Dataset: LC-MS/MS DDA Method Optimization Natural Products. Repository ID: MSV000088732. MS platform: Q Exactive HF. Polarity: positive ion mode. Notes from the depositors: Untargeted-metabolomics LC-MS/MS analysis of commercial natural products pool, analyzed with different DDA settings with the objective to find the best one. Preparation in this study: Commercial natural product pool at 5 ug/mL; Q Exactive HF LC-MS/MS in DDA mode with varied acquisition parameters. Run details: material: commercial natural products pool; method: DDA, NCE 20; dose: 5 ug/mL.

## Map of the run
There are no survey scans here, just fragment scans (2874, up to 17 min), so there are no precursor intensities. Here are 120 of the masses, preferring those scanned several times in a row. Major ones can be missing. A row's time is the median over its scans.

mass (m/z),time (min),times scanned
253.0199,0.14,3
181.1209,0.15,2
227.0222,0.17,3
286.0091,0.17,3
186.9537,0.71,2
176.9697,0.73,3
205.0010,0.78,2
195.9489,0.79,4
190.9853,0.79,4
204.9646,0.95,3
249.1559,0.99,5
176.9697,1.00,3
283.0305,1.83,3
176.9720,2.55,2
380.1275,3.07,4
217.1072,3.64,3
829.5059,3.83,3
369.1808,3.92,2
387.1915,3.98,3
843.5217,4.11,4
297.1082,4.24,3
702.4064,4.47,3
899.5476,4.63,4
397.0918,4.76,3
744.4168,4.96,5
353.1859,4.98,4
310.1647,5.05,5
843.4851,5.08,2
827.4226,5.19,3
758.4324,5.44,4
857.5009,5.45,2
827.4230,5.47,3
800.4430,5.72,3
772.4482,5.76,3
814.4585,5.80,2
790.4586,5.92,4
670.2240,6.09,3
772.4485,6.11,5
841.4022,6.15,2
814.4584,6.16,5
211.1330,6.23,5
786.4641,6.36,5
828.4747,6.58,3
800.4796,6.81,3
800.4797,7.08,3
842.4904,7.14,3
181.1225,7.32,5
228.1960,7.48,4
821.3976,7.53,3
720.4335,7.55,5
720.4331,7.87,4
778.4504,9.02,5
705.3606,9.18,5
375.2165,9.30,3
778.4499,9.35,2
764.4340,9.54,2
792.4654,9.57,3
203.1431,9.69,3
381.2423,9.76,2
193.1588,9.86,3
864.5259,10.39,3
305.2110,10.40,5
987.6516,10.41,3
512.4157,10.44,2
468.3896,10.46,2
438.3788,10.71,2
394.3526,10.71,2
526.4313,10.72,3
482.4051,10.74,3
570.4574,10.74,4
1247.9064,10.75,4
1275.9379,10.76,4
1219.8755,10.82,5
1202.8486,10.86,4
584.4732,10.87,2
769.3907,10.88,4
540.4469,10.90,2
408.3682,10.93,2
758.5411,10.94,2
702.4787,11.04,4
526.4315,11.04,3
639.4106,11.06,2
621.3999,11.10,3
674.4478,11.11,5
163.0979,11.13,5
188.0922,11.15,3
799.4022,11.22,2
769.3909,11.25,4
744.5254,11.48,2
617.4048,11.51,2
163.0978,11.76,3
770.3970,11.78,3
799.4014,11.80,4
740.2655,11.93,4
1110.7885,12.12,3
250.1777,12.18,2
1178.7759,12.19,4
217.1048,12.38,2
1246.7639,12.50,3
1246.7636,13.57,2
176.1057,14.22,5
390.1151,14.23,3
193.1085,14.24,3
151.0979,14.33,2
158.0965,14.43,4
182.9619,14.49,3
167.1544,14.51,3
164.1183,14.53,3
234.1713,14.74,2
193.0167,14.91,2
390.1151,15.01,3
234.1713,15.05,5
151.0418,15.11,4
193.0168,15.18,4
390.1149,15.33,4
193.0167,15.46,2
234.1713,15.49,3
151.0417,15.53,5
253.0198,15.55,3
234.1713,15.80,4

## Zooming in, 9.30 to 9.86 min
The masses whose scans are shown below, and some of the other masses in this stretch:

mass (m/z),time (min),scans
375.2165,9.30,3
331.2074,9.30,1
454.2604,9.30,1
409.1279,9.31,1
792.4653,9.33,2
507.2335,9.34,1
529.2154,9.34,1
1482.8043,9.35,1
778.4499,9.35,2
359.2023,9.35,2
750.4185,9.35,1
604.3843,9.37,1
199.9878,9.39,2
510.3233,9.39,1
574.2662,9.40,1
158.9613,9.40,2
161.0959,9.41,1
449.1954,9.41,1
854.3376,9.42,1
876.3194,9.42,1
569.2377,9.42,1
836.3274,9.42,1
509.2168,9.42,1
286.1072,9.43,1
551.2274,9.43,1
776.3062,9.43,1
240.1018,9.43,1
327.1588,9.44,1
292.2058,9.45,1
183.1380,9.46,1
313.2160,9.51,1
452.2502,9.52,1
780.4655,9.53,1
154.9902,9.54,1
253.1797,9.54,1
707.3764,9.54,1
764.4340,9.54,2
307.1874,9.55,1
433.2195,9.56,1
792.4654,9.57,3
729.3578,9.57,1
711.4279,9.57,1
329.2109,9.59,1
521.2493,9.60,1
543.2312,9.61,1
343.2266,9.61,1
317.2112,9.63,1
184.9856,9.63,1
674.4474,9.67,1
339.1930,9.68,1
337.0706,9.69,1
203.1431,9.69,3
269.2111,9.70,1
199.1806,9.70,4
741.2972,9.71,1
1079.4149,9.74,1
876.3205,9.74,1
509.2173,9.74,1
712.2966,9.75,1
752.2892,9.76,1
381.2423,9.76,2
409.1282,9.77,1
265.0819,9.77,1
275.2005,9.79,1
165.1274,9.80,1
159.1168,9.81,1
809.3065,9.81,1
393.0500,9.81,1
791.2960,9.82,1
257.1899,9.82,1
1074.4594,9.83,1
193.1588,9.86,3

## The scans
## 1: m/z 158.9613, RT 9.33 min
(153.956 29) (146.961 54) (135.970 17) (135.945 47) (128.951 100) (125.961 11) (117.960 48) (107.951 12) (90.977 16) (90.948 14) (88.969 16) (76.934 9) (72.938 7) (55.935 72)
Likely salt cluster ion. (p = 0.80)

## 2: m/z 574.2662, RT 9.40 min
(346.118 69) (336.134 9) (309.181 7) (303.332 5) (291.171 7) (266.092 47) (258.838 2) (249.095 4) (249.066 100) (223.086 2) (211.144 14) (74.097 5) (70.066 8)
Best ion formula, uncertain: C31H36N5O6+. (p = 0.50).
Peak assignments: 346.118 C20H16N3O3+; 336.134 C19H18N3O3+; 309.181 C16H25N2O4+; 291.171 C16H23N2O3+; 266.092 C15H12N3O2+; 249.066 C15H9N2O2+; 211.144 C11H19N2O2+; 74.097 C4H12N+; 70.066 C4H8N+

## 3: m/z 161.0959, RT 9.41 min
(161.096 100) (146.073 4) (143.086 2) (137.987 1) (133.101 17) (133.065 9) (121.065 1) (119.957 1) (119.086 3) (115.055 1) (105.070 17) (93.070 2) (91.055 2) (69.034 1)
Composition C11H13O+; not identified further. (p = 1.00).
Peak assignments: 161.096 C11H13O+ precursor; 146.073 C10H10O+•; 143.086 C11H11+ (H2O lost); 133.101 C10H13+ (CO lost); 133.065 C9H9O+ (C2H4 lost); 121.065 C8H9O+ (C3H4 lost); 119.086 C9H11+ (C2H2O lost); 115.055 C9H7+ (C2H6O lost); 105.070 C8H9+ (C3H4O lost); 93.070 C7H9+ (C4H4O lost); 91.055 C7H7+ (C4H6O lost); 69.034 C4H5O+ (C7H8 lost)

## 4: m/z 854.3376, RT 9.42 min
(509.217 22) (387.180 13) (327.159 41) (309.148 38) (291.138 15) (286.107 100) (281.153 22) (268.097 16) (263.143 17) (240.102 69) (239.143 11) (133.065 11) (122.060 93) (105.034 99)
[M+H]+, C47H51NO14, C1(O)CC2OCC2(OC(C)=O)C2C(OC(=O)c3ccccc3)C3(O)CC(OC(=O)C(O)C(N=C(O)c4ccccc4)c4ccccc4)C(C)=C(C(OC(C)=O)C(=O)C12C)C3(C)C, Paclitaxel [level 2] Alternative with the same formula: Taxol (CC(=O)OC1=C2C(C)C(OC(=O)C(O)C(NC(=O)c3ccccc3)c3ccccc3)CC(O)(C(OC(=O)c3ccccc3)C3C4(OC(C)=O)COC4CC(O)C3(C)C1=O)C2(C)C). Belongs to Lipids and lipid-like molecules > Prenol lipids.
Peak assignments: 509.217 C29H33O8+; 387.180 C22H27O6+; 327.159 C20H23O4+; 309.148 C20H21O3+; 291.138 C20H19O2+; 286.107 C16H16NO4+; 281.153 C19H21O2+; 268.097 C16H14NO3+; 263.143 C19H19O+; 240.102 C15H14NO2+; 239.143 C17H19O+; 133.065 C9H9O+; 122.060 C7H8NO+; 105.034 C7H5O+

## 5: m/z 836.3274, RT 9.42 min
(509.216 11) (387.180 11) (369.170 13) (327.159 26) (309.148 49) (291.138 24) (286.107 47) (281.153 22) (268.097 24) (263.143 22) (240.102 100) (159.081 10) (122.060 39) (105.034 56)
Comes out with scan 4, and the two masses fit one molecule, C47H51NO14, as [M+H]+ there and [M+H-H2O]+ here. So this ion is probably C47H50NO13+.
Peak assignments: 509.216 C29H33O8+; 387.180 C22H27O6+; 369.170 C22H25O5+; 327.159 C20H23O4+; 309.148 C20H21O3+; 291.138 C20H19O2+; 286.107 C16H16NO4+; 281.153 C19H21O2+; 268.097 C16H14NO3+; 263.143 C19H19O+; 240.102 C15H14NO2+; 159.081 C11H11O+; 122.060 C7H8NO+; 105.034 C7H5O+

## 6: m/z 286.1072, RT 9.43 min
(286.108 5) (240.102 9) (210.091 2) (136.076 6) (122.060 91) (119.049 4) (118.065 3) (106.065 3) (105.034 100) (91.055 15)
Neutral formula C16H15NO4 ([M+H]+); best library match N-Benzoyl-(2R,3S)-3-phenylisoserine, SMILES O=C(NC(c1ccccc1)C(O)C(=O)O)c1ccccc1. (Benzene and substituted derivatives).
Peak assignments: 286.108 C16H16NO4+ precursor; 240.102 C15H14NO2+ (CH2O2 lost); 210.091 C14H12NO+ (piece *C(NC(=O)c1ccccc1)c1ccccc1); 136.076 C8H10NO+; 122.060 C7H8NO+ (piece *NC(=O)c1ccccc1); 119.049 C8H7O+; 118.065 C8H8N+; 106.065 C7H8N+; 105.034 C7H5O+ benzoyl; 91.055 C7H7+ benzyl/tropylium

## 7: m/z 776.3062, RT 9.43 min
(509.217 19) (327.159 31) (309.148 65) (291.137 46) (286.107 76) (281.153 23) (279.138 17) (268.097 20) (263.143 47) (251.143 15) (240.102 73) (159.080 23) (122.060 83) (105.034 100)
Best ion formula, uncertain: C45H46NO11+. (p = 0.74).
Peak assignments: 509.217 C29H33O8+; 327.159 C20H23O4+; 309.148 C20H21O3+; 291.137 C20H19O2+; 286.107 C16H16NO4+; 281.153 C19H21O2+; 279.138 C19H19O2+; 268.097 C16H14NO3+; 263.143 C19H19O+; 251.143 C18H19O+; 240.102 C15H14NO2+; 159.080 C11H11O+; 122.060 C7H8NO+; 105.034 C7H5O+
Chance of each structure: CC(=O)OC1C2=C(C)C(OC(=O)C(O)C(NC(=O)c3ccccc3)c3ccccc3)CC(O)(C(OC(=O)c3ccccc3)c3ccccc3C1OC(C)=O)C2(C)C as [M+H]+ (0.14); C=C1C2=CC(=O)C3(C)C(O)CC4OCC4(OC(C)=O)C3C(OC(=O)c3ccccc3)C(O)(CC1OC(=O)C(O)C(NC(=O)c1ccccc1)c1ccccc1)C2(C)C as [M+H-H2O]+ (0.07); none of these (0.79)

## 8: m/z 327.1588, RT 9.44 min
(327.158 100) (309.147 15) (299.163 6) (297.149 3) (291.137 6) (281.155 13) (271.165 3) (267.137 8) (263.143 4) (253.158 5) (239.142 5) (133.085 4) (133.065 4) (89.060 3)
Composition C20H23O4+; not identified further.

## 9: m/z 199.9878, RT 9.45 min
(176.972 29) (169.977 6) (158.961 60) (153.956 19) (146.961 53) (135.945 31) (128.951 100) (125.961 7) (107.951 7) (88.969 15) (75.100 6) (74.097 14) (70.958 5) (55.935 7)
Likely inorganic or metal-containing ion. (p = 0.80)

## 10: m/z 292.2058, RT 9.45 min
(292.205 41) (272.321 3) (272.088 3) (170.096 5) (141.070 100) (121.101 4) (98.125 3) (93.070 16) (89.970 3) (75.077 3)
Composition C21H26N+; not identified further. (p = 1.00). Class: Naphthalenes.
Peak assignments: 292.205 C21H26N+ precursor; 170.096 C12H12N+; 141.070 C11H9+; 93.070 C7H9+

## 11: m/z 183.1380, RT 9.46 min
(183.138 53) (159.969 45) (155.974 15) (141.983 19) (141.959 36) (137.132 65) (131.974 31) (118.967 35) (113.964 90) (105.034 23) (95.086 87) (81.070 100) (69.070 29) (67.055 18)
Best ion formula, uncertain: C11H19O2+. A better scan would help confirm this.

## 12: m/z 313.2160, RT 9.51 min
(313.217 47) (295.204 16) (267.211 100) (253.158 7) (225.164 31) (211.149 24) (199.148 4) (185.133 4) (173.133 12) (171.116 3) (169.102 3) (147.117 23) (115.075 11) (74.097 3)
Composition C21H29O2+; not identified further. (p = 1.00). Class: Prenol lipids.
Peak assignments: 313.217 C21H29O2+ precursor; 267.211 C20H27+ (CH2O2 lost); 253.158 C18H21O+ (C3H8O lost); 225.164 C17H21+ (C4H8O2 lost); 211.149 C16H19+; 199.148 C15H19+; 173.133 C13H17+; 147.117 C11H15+; 115.075 C6H11O2+

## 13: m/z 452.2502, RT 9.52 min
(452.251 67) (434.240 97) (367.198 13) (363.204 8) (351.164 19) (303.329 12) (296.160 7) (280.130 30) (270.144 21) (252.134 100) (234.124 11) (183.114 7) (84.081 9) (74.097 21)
Best ion formula, uncertain: C21H34N5O6+. (p = 0.81).
Peak assignments: 452.251 C21H34N5O6+ precursor; 434.240 C21H32N5O5+ (H2O lost); 367.198 C17H27N4O5+ (C4H7NO lost); 363.204 C18H27N4O4+ (C3H7NO2 lost); 296.160 C14H22N3O4+; 280.130 C13H18N3O4+; 270.144 C12H20N3O4+; 252.134 C12H18N3O3+; 234.124 C12H16N3O2+; 183.114 C9H15N2O2+; 84.081 C5H10N+; 74.097 C4H12N+

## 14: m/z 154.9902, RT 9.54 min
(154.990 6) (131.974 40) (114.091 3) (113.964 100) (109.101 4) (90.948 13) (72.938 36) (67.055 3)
Likely inorganic or metal-containing ion. (p = 0.80)

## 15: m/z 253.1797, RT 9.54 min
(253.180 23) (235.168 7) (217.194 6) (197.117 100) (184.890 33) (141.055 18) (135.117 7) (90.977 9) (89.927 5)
Best ion formula, uncertain: C15H25O3+. (p = 0.68).
Peak assignments: 253.180 C15H25O3+ precursor; 235.168 C15H23O2+ (H2O lost); 197.117 C11H17O3+ (C4H8 lost); 141.055 C7H9O3+; 135.117 C10H15+

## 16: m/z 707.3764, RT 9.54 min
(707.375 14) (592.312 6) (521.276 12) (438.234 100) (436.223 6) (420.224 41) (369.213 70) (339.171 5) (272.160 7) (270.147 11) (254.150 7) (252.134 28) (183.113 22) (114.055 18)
Likely formula C37H50N6O8 ([M+H]+, ion C37H51N6O8+). (p = 0.98). Class: Peptidomimetics.
Peak assignments: 707.375 C37H51N6O8+ precursor; 592.312 C32H42N5O6+; 521.276 C29H37N4O5+; 438.234 C20H32N5O6+; 436.223 C25H30N3O4+; 420.224 C20H30N5O5+; 369.213 C17H29N4O5+; 339.171 C20H23N2O3+; 272.160 C12H22N3O4+; 254.150 C12H20N3O3+; 252.134 C12H18N3O3+; 183.113 C9H15N2O2+; 114.055 C5H8NO2+

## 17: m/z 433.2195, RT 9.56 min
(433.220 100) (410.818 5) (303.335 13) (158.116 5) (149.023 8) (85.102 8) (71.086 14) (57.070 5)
Best ion formula, uncertain: C22H34NaO7+. A better scan would help confirm this. (p = 0.69).
Peak assignments: 433.220 C22H34NaO7+ precursor; 149.023 C8H5O3+; 85.102 C6H13+; 71.086 C5H11+; 57.070 C4H9+

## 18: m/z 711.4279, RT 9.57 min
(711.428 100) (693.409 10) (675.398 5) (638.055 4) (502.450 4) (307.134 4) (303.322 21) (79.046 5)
Composition C36H64NaO12+; not identified further. A better scan would help confirm this.

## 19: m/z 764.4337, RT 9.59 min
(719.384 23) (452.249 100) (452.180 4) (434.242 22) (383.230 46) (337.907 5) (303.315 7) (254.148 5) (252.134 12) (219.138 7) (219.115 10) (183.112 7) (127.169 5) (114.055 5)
Best ion formula, uncertain: C40H58N7O8+. Another ion of the same compound would help confirm this.

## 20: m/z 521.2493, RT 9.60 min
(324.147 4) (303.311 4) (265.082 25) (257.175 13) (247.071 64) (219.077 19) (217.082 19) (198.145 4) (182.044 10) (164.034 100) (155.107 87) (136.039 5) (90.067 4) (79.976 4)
Level 3: C26H36N2O9 | [M+H]+ | Antimycin A3 or isomer | CCCCC1C(=O)OC(C)C(NC(=O)c2cccc(NC=O)c2O)C(=O)OC(C)C1OC(=O)CC(C)C. Class: Benzene and substituted derivatives.
Peak assignments: 265.082 C12H13N2O5+; 257.175 C14H25O4+; 247.071 C12H11N2O4+; 219.077 C11H11N2O3+; 182.044 C8H8NO4+; 164.034 C8H6NO3+; 155.107 C9H15O2+; 136.039 C7H6NO2+

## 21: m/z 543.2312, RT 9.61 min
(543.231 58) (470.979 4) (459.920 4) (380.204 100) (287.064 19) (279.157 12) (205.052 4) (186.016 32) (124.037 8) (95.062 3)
Elutes with scan 20, and together they fit one molecule, C26H36N2O9, as [M+H]+ there and [M+Na]+ here. [M+Na]+ of C26H36N2O9: Antimycin A3, CCCCC1C(=O)OC(C)C(NC(=O)c2cccc(NC=O)c2O)C(=O)OC(C)C1OC(=O)CC(C)C, or an isomer much like it. (p = 0.94). Class: Benzene and substituted derivatives.
Peak assignments: 543.231 C26H36N2NaO9+ precursor; 380.204 C18H31NNaO6+; 287.064 C12H12N2NaO5+; 279.157 C14H24NaO4+; 186.016 C8H5NNaO3+; 124.037 C4H7NNaO2+
Chance of each structure for C26H36N2O9 [M+Na]+: Antimycin A3, CCCCC1C(=O)OC(C)C(NC(=O)c2cccc(NC=O)c2O)C(=O)OC(C)C1OC(=O)CC(C)C (0.37); Antimycin A3a 2'R-epimer, CCCCC1C(=O)OC(C)C(NC(=O)c2cccc(NC=O)c2O)C(=O)OC(C)C1OC(=O)C(C)CC (0.06); CCCCOC1C(C)OC(=O)C(NC(=O)c2cccc(NC=O)c2O)C(C)OC(=O)C1CCC1COC1 (0.06); CCCCC1C(=O)OC(C)C(NC(=O)c2ccc(NC=O)c(O)c2)C(=O)OC(C)C1OC(=O)C(C)(C)C (0.04); none of these (0.47)

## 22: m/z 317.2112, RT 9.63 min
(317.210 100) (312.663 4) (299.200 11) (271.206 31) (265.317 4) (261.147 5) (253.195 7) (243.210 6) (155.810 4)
Likely formula C20H28O3 ([M+H]+, ion C20H29O3+). (p = 0.70).
Peak assignments: 317.210 C20H29O3+ precursor; 271.206 C19H27O+ (CH2O2 lost); 253.195 C19H25+ (CH2O2 + H2O lost); 243.210 C18H27+ (C2H2O3 lost)

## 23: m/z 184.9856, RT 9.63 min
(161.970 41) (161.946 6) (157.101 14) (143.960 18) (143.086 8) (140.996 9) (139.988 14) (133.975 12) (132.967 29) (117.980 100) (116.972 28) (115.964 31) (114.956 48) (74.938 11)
Likely inorganic or metal-containing ion. (p = 0.80)

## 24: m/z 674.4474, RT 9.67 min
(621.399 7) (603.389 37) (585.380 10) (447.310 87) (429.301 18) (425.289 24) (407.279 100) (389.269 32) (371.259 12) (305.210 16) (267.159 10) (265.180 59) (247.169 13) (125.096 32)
[M+NH4]+ of C35H60O11; a weak lead is Monensin B, COC(C(C)C(=O)O)C(C)C1OC2(CCC(C)(C3CCC(C)(C4OC(C5OC(O)(CO)C(C)CC5C)CC4C)O3)O2)CC(O)C1C or something close to it. (p = 0.53). Class: Fatty Acyls.
Peak assignments: 621.399 C35H57O9+ (2 H2O + NH3 lost); 603.389 C35H55O8+; 585.380 C35H53O7+; 425.289 C24H41O6+; 407.279 C24H39O5+; 305.210 C19H29O3+; 267.159 C15H23O4+; 265.180 C16H25O3+; 247.169 C16H23O2+; 125.096 C8H13O+
Chance of each structure for C35H60O11 [M+NH4]+: Monensin B, COC(C(C)C(=O)O)C(C)C1OC2(CCC(C)(C3CCC(C)(C4OC(C5OC(O)(CO)C(C)CC5C)CC4C)O3)O2)CC(O)C1C (0.32); none of these (0.68)

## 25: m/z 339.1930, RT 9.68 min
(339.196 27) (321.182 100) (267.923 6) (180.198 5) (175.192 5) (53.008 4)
Comes out with scan 22, and together they fit one molecule, C20H28O3, as [M+H]+ there and [M+Na]+ here. So this ion is probably C20H28NaO3+.
Peak assignments: 339.196 C20H28NaO3+ precursor; 321.182 C20H26NaO2+ (H2O lost)
Chance of each structure for C20H28O3 [M+Na]+: CC(C)(O)c1ccc2c(c1)CCC1C(C)(C(=O)O)CCCC21C (0.48); none of these (0.52)

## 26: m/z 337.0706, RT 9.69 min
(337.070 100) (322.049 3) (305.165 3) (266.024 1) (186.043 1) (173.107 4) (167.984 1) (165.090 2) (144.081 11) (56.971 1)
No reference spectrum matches. Formula: undetermined. Fragments with one fitting formula: 173.107 C11H13N2+, 144.081 C10H10N+.

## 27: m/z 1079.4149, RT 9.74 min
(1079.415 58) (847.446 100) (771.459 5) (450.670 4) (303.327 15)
Best ion formula, uncertain: C52H74Cl2NaO18+.

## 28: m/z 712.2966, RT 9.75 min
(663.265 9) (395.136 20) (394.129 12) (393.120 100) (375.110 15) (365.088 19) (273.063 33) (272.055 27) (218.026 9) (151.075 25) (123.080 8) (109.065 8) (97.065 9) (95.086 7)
[M+H]+ of C37H45NO13; a weak lead is Rifamycin R, COC1C=COC2(C)Oc3c(C)c(O)c4c(c3C2=O)C(=O)C=C(NC(=O)C(CO)=CC=CC(C)C(O)C(C)C(O)C(C)C(OC(C)=O)C1C)C4=O or something close to it. (p = 0.52).
Peak assignments: 395.136 C22H21NO6+•; 394.129 C22H20NO6+; 393.120 C22H19NO6+•; 375.110 C22H17NO5+•; 273.063 C14H11NO5+•; 272.055 C14H10NO5+; 151.075 C9H11O2+; 123.080 C8H11O+; 109.065 C7H9O+; 97.065 C6H9O+; 95.086 C7H11+

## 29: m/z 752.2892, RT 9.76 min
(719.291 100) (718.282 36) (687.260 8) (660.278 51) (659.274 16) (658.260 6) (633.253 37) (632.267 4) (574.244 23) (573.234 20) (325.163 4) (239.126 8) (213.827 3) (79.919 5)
Likely formula C37H47NO14 ([M+Na]+, ion C37H47NNaO14+). A better scan would help confirm this. (p = 0.80).
Peak assignments: 660.278 C35H43NNaO10+ (C2H4O4 lost); 659.274 C37H41NO10+•; 574.244 C33H36NO8+; 573.234 C30H37O11+; 239.126 C11H20NaO4+

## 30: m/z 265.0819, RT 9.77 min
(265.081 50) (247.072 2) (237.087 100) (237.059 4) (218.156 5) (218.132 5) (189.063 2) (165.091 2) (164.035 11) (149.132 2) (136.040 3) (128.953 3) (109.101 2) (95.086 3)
Best ion formula, uncertain: C12H13N2O5+. (p = 0.53).
Peak assignments: 265.081 C12H13N2O5+ precursor; 237.087 C11H13N2O4+ (CO lost); 164.035 C8H6NO3+
Chance of each structure: Streptomyceamide B, CC1OC(=O)c2cccc(NC=O)c2OC(=O)C1N as [M+H]+ (0.09); N-(3-formamido-2-hydroxybenzoyl)-l-threonine, CC(O)C(NC(=O)c1cccc(NC=O)c1O)C(=O)O as [M+H-H2O]+ (0.09); none of these (0.82)

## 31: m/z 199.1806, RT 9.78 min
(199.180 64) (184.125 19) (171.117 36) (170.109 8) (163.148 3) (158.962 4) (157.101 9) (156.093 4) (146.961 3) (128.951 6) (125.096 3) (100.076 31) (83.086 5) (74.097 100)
Likely formula C11H22N2O ([M+H]+, ion C11H23N2O+). (p = 0.80).
Peak assignments: 199.180 C11H23N2O+ precursor; 100.076 C5H10NO+ (C6H13N lost); 83.086 C6H11+; 74.097 C4H12N+

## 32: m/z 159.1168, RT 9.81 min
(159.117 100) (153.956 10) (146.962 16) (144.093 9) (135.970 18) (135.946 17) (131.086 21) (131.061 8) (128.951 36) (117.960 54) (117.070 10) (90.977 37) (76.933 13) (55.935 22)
Composition C12H15+; not identified further. Possibly formed in the source. Much of the strong signal is not assigned to this ion.

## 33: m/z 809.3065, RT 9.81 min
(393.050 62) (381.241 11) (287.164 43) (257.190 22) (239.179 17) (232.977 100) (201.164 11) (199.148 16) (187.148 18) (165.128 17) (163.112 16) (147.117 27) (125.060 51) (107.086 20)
[M+H]+ of C41H54Cl2O12; a weak lead is CCc1c(Cl)c(O)c(Cl)c(O)c1C(=O)OC1C(C)OC(OCC2=CC=CCC(O)C(C)=CC(CC)C=C(C)C=C(C)C3CC(OC2=O)C(C)O3)C(OC)C1O or something close to it. (p = 0.50).
Peak assignments: 393.050 C16H19Cl2O7+; 381.241 C19H38ClO5+; 287.164 C18H23O3+; 257.190 C18H25O+; 239.179 C18H23+; 232.977 C9H7Cl2O3+; 201.164 C15H21+; 199.148 C15H19+; 187.148 C14H19+; 165.128 C11H17O+; 163.112 C11H15O+; 147.117 C11H15+; 125.060 C7H9O2+; 107.086 C8H11+

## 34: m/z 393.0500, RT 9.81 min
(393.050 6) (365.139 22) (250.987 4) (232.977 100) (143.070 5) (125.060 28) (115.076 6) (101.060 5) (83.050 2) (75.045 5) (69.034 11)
Likely formula C16H18Cl2O7 ([M+H]+, ion C16H19Cl2O7+). (p = 0.86).
Peak assignments: 393.050 C16H19Cl2O7+ precursor; 232.977 C9H7Cl2O3+; 143.070 C7H11O3+; 125.060 C7H9O2+; 115.076 C6H11O2+; 101.060 C5H9O2+; 75.045 C3H7O2+; 69.034 C4H5O+
Chance of each structure for C16H20Cl2O8 [M+H-H2O]+: CCc1c(Cl)c(O)c(Cl)c(O)c1C(=O)OC1C(C)OC(O)C(OC)C1O (0.09); CCc1c(Cl)c(O)c(Cl)c(O)c1C(=O)OC1C(O)C(C)OC(O)C1OC (0.05); none of these (0.86)

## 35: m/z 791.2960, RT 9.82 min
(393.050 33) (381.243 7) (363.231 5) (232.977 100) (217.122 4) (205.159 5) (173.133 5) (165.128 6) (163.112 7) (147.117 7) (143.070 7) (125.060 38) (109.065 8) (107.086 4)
Comes out with scan 33, and the two masses fit one molecule, C41H54Cl2O12, as [M+H]+ there and [M+H-H2O]+ here. That would make the ion C41H53Cl2O11+.
Peak assignments: 393.050 C16H19Cl2O7+; 381.243 C25H33O3+; 363.231 C19H36ClO4+; 232.977 C9H7Cl2O3+; 217.122 C14H17O2+; 205.159 C14H21O+; 173.133 C13H17+; 165.128 C11H17O+; 163.112 C11H15O+; 147.117 C11H15+; 143.070 C7H11O3+; 125.060 C7H9O2+; 109.065 C7H9O+; 107.086 C8H11+

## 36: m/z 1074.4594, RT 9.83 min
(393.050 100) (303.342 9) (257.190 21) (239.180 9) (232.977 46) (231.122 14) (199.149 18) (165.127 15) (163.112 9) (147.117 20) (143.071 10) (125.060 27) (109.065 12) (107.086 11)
[M+NH4]+ of C52H74Cl2O18; a weak lead is CCc1c(Cl)c(O)c(Cl)c(O)c1C(=O)OC1C(C)OC(OCC2=CC=CCC(O)C(C)=CC(CC)C(OC3OC(C)(C)C(O)C(OC(=O)C(C)C)C3O)C(C)=CC(C)=CCC(C(C)O)OC2=O)C(OC)C1O or something close to it. (p = 0.53).
Peak assignments: 393.050 C16H19Cl2O7+; 257.190 C18H25O+; 239.180 C18H23+; 232.977 C9H7Cl2O3+; 231.122 C11H19O5+; 199.149 C15H19+; 165.127 C11H17O+; 163.112 C11H15O+; 147.117 C11H15+; 143.071 C7H11O3+; 125.060 C7H9O2+; 109.065 C7H9O+; 107.086 C8H11+

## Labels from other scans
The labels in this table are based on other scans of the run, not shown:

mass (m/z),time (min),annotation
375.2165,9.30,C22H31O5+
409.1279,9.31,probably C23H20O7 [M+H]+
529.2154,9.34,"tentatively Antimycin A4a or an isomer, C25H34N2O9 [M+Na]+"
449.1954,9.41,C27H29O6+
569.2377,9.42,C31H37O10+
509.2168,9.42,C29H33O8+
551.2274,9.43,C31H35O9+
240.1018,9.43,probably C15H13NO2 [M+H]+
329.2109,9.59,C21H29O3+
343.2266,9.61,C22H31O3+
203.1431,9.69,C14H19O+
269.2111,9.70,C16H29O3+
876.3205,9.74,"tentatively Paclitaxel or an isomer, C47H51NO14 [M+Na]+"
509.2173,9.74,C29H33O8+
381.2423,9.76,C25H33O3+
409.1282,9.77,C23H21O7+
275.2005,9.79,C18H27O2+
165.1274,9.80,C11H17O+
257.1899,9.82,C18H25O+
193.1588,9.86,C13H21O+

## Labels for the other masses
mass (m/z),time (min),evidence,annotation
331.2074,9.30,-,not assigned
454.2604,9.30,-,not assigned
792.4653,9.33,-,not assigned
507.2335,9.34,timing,probably [M+H]+ of the molecule that gives 529.2154 (tentatively Antimycin A4a or an isomer)
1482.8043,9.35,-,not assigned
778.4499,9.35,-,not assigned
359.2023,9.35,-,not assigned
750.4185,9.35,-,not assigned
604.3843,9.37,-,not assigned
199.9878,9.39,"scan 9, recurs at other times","probably an inorganic or metal-containing ion (perhaps background, or a peak's tail)"
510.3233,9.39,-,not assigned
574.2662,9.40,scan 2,tentatively C31H36N5O6+
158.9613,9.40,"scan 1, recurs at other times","probably a salt cluster ion (perhaps background, or a peak's tail)"
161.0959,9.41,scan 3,C11H13O+
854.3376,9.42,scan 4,"putatively Paclitaxel or an isomer, C47H51NO14 [M+H]+"
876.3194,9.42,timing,probably [M+Na]+ of the molecule that gives 854.3376 (putatively Paclitaxel or an isomer)
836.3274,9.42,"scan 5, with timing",probably [M+H-H2O]+ of the molecule that gives 854.3376 (putatively Paclitaxel or an isomer)
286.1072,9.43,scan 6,"putatively N-Benzoyl-(2R,3S)-3-phenylisoserine, C16H15NO4 [M+H]+"
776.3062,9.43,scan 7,tentatively C45H46NO11+
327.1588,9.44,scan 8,probably C20H23O4+
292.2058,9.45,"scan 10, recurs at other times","C21H26N+ (perhaps background, or a peak's tail)"
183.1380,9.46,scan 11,tentatively C11H19O2+
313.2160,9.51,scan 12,C21H29O2+
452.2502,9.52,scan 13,tentatively C21H34N5O6+
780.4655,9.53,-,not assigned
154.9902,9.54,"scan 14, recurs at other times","probably an inorganic or metal-containing ion (perhaps background, or a peak's tail)"
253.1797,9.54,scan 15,tentatively C15H25O3+
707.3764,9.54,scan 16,probably C37H50N6O8 [M+H]+
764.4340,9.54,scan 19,tentatively C40H58N7O8+
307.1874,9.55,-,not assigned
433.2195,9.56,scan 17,tentatively C22H34NaO7+
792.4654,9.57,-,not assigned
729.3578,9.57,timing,probably [M+Na]+ of the molecule that gives 707.3764 (C37H50N6O8)
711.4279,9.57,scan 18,probably C36H64NaO12+
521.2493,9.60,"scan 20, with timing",probably [M+H]+ of the molecule that gives 543.2312 (Antimycin A3 or an isomer)
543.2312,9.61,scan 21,"Antimycin A3 or an isomer, C26H36N2O9 [M+Na]+"
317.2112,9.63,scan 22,probably C20H28O3 [M+H]+
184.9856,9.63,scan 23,probably an inorganic or metal-containing ion
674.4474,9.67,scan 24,"tentatively Monensin B or an isomer, C35H60O11 [M+NH4]+"
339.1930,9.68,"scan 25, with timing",probably [M+Na]+ of the molecule that gives 317.2112 (C20H28O3)
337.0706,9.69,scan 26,not assigned
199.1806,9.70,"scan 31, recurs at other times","probably C11H22N2O [M+H]+ (perhaps background, or a peak's tail)"
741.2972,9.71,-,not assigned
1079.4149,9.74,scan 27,tentatively C52H74Cl2NaO18+
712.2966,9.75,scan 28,"tentatively Rifamycin R or an isomer, C37H45NO13 [M+H]+"
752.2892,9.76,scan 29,probably C37H47NO14 [M+Na]+
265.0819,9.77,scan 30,tentatively C12H13N2O5+
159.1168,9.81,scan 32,probably C12H15+ (the spectrum may be mixed)
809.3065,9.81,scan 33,"tentatively CCc1c(Cl)c(O)c(Cl)c(O)c1C(=O)OC1C(C)OC(OCC2=CC=CCC(O)C(C)=CC(CC)C=C(C)C=C(C)C3CC(OC2=O)C(C)O3)C(OC)C1O or an isomer, C41H54Cl2O12 [M+H]+"
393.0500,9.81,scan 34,probably C16H18Cl2O7 [M+H]+
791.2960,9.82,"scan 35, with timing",probably [M+H-H2O]+ of the molecule that gives 809.3065 (C41H54Cl2O12)
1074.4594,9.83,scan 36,"tentatively CCc1c(Cl)c(O)c(Cl)c(O)c1C(=O)OC1C(C)OC(OCC2=CC=CCC(O)C(C)=CC(CC)C(OC3OC(C)(C)C(O)C(OC(=O)C(C)C)C3O)C(C)=CC(C)=CCC(C(C)O)OC2=O)C(OC)C1O or an isomer, C52H74Cl2O18 [M+NH4]+"

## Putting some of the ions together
- At 9.34 min, 2 masses probably come from one molecule, tentatively Antimycin A4a or an isomer (C25H34N2O9): 529.2154 [M+Na]+ and 507.2335 [M+H]+.
- At 9.42 min, 3 masses probably come from one molecule, putatively Paclitaxel or an isomer (C47H51NO14): 854.3376 [M+H]+, 876.3194 [M+Na]+ and 836.3274 [M+H-H2O]+.
- At 9.54 min, 2 masses probably come from one molecule, C37H50N6O8: 707.3764 [M+H]+ and 729.3578 [M+Na]+.
- At 9.61 min, 2 masses probably come from one molecule, Antimycin A3 or an isomer (C26H36N2O9): 543.2312 [M+Na]+ and 521.2493 [M+H]+.
- At 9.63 min, 2 masses probably come from one molecule, C20H28O3: 317.2112 [M+H]+ and 339.1930 [M+Na]+.
- At 9.81 min, 2 masses probably come from one molecule, tentatively CCc1c(Cl)c(O)c(Cl)c(O)c1C(=O)OC1C(C)OC(OCC2=CC=CCC(O)C(C)=CC(CC)C=C(C)C=C(C)C3CC(OC2=O)C(C)O3)C(OC)C1O or an isomer (C41H54Cl2O12): 809.3065 [M+H]+ and 791.2960 [M+H-H2O]+.